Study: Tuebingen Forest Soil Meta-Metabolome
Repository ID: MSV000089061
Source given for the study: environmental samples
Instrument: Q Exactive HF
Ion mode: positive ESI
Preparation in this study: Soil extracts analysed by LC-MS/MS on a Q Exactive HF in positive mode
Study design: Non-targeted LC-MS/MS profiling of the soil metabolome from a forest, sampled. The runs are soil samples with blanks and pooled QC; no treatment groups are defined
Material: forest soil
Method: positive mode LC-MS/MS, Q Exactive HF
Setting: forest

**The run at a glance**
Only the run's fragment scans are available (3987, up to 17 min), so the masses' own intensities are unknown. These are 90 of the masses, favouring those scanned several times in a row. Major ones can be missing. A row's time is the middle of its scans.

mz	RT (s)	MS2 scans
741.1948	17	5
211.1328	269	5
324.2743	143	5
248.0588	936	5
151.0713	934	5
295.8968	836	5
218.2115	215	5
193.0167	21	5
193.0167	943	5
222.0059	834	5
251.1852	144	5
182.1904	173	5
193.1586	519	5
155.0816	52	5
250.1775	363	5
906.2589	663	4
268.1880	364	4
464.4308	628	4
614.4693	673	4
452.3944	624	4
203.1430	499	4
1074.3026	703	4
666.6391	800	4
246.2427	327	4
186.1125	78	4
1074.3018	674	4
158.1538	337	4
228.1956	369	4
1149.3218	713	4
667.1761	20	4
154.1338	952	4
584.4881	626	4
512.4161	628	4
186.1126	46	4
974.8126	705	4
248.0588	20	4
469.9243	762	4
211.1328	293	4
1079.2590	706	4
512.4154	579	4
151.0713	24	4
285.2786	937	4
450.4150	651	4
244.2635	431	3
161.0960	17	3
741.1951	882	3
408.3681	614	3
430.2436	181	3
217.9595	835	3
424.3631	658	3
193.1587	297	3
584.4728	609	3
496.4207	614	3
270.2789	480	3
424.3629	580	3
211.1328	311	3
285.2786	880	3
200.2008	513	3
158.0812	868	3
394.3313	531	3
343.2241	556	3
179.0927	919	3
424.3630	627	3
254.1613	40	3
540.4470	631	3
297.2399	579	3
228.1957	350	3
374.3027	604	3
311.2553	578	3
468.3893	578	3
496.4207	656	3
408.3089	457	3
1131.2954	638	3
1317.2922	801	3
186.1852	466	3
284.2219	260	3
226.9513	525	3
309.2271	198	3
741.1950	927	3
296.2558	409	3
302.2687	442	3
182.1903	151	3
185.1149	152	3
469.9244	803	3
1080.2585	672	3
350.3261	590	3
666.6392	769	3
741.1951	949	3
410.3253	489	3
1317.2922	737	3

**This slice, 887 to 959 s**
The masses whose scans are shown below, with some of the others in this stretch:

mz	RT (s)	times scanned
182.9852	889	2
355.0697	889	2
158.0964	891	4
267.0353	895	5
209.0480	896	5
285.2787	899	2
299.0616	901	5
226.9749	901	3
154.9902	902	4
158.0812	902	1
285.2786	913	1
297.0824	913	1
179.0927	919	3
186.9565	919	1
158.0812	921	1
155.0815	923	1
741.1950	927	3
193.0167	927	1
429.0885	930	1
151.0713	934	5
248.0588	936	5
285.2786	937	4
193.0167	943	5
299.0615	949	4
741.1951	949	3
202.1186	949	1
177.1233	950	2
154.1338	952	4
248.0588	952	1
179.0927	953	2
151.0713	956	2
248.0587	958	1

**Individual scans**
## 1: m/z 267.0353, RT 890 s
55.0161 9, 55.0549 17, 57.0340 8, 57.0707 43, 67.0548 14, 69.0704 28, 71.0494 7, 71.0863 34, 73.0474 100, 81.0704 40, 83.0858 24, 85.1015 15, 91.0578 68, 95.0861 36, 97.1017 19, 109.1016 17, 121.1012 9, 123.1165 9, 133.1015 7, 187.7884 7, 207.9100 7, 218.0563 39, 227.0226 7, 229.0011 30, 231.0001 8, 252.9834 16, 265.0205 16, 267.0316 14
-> Low-mass fragments fit 57.0340 C3H5O+.

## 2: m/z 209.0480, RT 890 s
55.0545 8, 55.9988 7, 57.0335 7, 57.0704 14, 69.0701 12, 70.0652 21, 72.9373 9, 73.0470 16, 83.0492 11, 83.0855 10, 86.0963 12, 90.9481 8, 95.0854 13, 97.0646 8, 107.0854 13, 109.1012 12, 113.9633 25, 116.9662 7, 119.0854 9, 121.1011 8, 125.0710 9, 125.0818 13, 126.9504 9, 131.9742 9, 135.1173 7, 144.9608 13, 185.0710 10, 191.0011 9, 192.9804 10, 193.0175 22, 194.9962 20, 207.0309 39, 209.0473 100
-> Reads as siloxane background ion. This scan alone may not settle the call. Confidence 0.93.

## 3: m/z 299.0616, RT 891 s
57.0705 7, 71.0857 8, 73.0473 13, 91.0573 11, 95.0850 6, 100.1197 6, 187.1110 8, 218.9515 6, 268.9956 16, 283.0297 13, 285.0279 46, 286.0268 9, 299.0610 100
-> Low-mass fragments fit 71.0857 C5H11+, 57.0705 C4H9+.

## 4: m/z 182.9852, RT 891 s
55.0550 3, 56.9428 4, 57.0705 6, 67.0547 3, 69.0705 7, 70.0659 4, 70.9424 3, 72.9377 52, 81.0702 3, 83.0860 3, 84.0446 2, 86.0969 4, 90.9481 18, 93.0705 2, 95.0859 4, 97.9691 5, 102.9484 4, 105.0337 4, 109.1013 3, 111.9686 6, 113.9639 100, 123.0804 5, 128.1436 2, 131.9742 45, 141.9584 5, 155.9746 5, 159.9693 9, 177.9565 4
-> Reads as inorganic or metal-containing ion. Confidence 0.80.

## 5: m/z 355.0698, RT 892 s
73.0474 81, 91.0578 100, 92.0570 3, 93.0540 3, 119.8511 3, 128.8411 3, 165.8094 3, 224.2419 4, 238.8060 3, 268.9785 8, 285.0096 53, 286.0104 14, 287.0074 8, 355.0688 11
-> Reads as siloxane background ion. Confidence 0.95.

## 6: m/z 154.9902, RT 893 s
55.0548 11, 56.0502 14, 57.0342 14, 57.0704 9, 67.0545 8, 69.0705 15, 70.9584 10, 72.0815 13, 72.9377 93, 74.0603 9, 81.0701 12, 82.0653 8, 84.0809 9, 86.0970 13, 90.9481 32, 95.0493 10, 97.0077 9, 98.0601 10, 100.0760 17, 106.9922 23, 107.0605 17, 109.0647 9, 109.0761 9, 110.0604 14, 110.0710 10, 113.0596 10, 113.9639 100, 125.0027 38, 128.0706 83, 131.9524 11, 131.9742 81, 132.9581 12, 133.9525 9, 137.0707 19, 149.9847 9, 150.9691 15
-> Unassigned.

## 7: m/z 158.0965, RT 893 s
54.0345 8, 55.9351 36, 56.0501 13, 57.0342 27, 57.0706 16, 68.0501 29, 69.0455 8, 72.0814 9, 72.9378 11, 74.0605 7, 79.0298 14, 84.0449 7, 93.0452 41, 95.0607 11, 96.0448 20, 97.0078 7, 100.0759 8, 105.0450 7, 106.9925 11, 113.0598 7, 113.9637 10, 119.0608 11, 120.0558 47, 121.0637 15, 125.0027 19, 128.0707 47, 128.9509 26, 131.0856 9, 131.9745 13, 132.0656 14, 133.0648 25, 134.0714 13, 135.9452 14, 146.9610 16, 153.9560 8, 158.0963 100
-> Neutral losses: HCN to 131.0856. Low-mass fragments fit 131.0856 C10H11+, 68.0501 C4H6N+.

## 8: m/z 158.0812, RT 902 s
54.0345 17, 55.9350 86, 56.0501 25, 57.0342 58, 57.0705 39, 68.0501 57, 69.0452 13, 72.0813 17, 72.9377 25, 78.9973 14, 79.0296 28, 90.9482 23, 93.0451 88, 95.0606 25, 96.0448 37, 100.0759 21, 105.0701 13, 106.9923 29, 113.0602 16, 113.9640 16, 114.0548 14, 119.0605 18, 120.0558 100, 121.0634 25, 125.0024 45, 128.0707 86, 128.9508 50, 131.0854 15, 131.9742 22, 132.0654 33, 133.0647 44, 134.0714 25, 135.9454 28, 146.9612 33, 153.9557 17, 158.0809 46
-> Tentative composition C7H12NO3+. This spectrum alone may not be enough to confirm it. Some main peaks are unassigned, so the spectrum may be mixed.

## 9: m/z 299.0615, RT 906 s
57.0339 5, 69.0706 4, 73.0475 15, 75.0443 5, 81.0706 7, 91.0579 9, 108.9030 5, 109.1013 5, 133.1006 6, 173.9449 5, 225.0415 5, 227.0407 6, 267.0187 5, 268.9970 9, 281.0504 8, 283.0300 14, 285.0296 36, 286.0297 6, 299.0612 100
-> Low-mass fragments fit 75.0443 C3H7O2+, 57.0339 C3H5O+.

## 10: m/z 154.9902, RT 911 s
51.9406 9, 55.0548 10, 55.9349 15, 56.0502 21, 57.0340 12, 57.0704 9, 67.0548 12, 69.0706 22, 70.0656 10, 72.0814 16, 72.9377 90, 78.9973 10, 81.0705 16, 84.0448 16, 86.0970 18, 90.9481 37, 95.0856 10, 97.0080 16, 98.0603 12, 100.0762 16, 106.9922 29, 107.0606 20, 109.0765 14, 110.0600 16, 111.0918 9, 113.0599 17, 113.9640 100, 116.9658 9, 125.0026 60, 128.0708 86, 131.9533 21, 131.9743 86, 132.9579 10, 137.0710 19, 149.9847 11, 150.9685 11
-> Probably not a sample metabolite as such: iron adduct ion, FeC4H7N2O+. This scan alone may not settle the call. Confidence 0.89.

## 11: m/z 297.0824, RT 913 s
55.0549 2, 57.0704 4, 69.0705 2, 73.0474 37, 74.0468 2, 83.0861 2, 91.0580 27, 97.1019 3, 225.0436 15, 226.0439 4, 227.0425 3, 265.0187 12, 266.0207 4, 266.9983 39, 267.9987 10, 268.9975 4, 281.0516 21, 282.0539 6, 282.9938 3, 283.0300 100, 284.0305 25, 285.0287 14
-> Reads as siloxane background ion. Confidence 0.95.

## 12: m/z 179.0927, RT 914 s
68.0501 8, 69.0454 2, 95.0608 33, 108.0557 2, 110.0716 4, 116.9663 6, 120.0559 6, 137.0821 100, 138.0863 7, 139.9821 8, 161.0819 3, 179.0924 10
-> Ion formula C8H11N4O+; adduct and structure open. Confidence 1.00.
Peak assignments: 68.0501 C4H6N+ | 95.0608 C5H7N2+ (C3H4N2O lost) | 110.0716 C5H8N3+ (C3H3NO lost) | 120.0559 C6H6N3+ (C2H5NO lost) | 137.0821 C6H9N4+ (C2H2O lost) | 179.0924 C8H11N4O+ precursor

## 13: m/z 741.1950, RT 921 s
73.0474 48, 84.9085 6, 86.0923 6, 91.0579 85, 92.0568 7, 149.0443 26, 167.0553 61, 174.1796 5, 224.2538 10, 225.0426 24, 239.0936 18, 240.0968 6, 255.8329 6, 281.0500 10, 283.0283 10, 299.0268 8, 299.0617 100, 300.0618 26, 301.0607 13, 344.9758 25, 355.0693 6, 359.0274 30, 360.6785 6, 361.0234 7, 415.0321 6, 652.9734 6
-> Reads as siloxane background ion. Confidence 0.95.

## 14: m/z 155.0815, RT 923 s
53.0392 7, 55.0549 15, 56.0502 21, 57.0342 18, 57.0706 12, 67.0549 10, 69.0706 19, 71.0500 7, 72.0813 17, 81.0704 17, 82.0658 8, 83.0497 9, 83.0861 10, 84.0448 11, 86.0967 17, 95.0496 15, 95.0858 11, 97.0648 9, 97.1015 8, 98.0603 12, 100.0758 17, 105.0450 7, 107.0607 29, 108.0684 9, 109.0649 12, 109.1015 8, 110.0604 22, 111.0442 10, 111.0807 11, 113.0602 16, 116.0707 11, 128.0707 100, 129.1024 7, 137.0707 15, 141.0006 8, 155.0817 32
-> C7H11N2O2+; most likely C7H10N2O2 as [M+H]+. No structure assigned. Confidence 0.74.
Peak assignments: 53.0392 C4H5+ | 55.0549 C4H7+ | 56.0502 C3H6N+ (C4H5NO2 lost) | 57.0342 C3H5O+ (C4H6N2O lost) | 57.0706 C4H9+ (C3H2N2O2 lost) | 67.0549 C5H7+ (C2H4N2O2 lost) | 69.0706 C5H9+ (C2H2N2O2 lost) | 71.0500 C4H7O+ (C3H4N2O lost) | 72.0813 C4H10N+ (C3HNO2 lost) | 81.0704 C6H9+ (CH2N2O2 lost) | 82.0658 C5H8N+ (C2H3NO2 lost) | 83.0497 C5H7O+ (C2H4N2O lost) | 83.0861 C6H11+ (CN2O2 lost) | 84.0448 C4H6NO+ (C3H5NO lost) | 95.0496 C6H7O+ (CH4N2O lost) | 97.0648 C6H9O+ (CH2N2O lost) | 98.0603 C5H8NO+ (C2H3NO lost) | 100.0758 C5H10NO+ (C2HNO lost) | 105.0450 C6H5N2+ | 107.0607 C6H7N2+ (CH4O2 lost) | 110.0604 C6H8NO+ (CH3NO lost) | 111.0442 C6H7O2+ (CH4N2 lost) | 113.0602 C6H9O2+ (CH2N2 lost) | 116.0707 C5H10NO2+ (C2HN lost) | 128.0707 C6H10NO2+ (HCN lost) | 137.0707 C7H9N2O+ (H2O lost) | 155.0817 C7H11N2O2+ precursor

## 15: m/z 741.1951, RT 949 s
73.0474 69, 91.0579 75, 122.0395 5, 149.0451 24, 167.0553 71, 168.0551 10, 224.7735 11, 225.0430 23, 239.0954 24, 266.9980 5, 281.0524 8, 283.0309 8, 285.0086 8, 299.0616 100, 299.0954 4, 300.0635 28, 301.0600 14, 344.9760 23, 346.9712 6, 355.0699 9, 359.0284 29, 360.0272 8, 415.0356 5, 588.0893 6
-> Reads as siloxane background ion. Confidence 0.95.

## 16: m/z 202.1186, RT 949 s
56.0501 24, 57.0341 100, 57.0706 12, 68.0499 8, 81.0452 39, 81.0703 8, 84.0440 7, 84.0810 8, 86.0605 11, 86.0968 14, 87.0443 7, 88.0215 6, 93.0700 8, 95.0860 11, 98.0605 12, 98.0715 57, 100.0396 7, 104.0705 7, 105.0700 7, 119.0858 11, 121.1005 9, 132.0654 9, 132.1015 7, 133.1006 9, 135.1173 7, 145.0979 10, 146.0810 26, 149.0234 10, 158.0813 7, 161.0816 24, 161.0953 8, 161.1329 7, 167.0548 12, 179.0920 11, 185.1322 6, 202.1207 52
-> Low-mass fragments fit 158.0813 C7H12NO3+, 145.0979 C6H13N2O2+, 119.0858 C9H11+, 105.0700 C8H9+, 104.0705 C4H10NO2+, 100.0396 C4H6NO2+, 98.0715 C4H8N3+, 98.0605 C5H8NO+, 93.0700 C7H9+, 87.0443 C4H7O2+, 86.0968 C5H12N+, 86.0605 C4H8NO+, 84.0810 C5H10N+, 81.0452 C4H5N2+, 68.0499 C4H6N+, 56.0501 C3H6N+.

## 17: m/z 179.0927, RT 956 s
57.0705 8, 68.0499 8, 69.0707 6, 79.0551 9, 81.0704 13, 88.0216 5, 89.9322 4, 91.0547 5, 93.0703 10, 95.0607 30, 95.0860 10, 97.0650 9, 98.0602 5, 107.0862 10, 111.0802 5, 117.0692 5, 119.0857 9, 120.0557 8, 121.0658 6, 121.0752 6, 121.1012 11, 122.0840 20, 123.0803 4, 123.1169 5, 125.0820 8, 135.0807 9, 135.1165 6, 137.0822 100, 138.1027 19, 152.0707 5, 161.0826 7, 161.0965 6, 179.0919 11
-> Tentative composition C8H11N4O+. Confidence 0.63.
Peak assignments: 57.0705 C4H9+ | 68.0499 C4H6N+ | 69.0707 C5H9+ | 79.0551 C6H7+ | 81.0704 C6H9+ (C2H2N4O lost) | 95.0607 C5H7N2+ (C3H4N2O lost) | 98.0602 C5H8NO+ (C3H3N3 lost) | 120.0557 C6H6N3+ (C2H5NO lost) | 122.0840 C7H10N2+• | 125.0820 C5H9N4+ (C3H2O lost) | 137.0822 C6H9N4+ (C2H2O lost) | 161.0826 C8H9N4+ (H2O lost) | 179.0919 C8H11N4O+ precursor

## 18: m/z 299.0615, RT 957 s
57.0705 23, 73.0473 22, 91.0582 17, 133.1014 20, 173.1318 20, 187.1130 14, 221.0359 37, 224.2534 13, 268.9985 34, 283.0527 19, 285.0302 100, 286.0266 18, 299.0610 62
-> Low-mass fragments fit 57.0705 C4H9+.

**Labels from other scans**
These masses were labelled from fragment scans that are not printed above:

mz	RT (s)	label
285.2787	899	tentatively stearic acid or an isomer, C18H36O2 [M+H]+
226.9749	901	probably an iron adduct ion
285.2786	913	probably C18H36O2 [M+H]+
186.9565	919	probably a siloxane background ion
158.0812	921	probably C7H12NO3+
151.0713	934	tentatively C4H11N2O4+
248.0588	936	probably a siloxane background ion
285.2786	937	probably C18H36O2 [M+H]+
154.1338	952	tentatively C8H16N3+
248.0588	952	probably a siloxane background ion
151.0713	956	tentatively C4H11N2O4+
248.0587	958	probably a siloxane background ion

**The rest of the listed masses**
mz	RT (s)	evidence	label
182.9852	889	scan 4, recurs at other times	probably an inorganic or metal-containing ion (perhaps background, or a peak's tail)
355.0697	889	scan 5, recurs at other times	probably a siloxane background ion (perhaps background, or a peak's tail)
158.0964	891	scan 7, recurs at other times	no label (perhaps background, or a peak's tail)
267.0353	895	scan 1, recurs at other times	no label (perhaps background, or a peak's tail)
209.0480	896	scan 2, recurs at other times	probably a siloxane background ion (perhaps background, or a peak's tail)
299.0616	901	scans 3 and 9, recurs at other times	no label (perhaps background, or a peak's tail)
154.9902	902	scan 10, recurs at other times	probably an iron adduct ion (perhaps background, or a peak's tail)
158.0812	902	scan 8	tentatively C7H12NO3+ (the spectrum may be mixed)
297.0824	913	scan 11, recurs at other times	probably a siloxane background ion (perhaps background, or a peak's tail)
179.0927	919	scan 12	C8H11N4O+
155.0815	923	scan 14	probably C7H10N2O2 [M+H]+
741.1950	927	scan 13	probably a siloxane background ion
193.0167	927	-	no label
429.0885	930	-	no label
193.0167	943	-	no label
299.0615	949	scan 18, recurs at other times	no label (perhaps background, or a peak's tail)
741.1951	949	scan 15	probably a siloxane background ion
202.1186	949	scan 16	no label
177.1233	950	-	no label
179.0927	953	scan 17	tentatively C8H11N4O+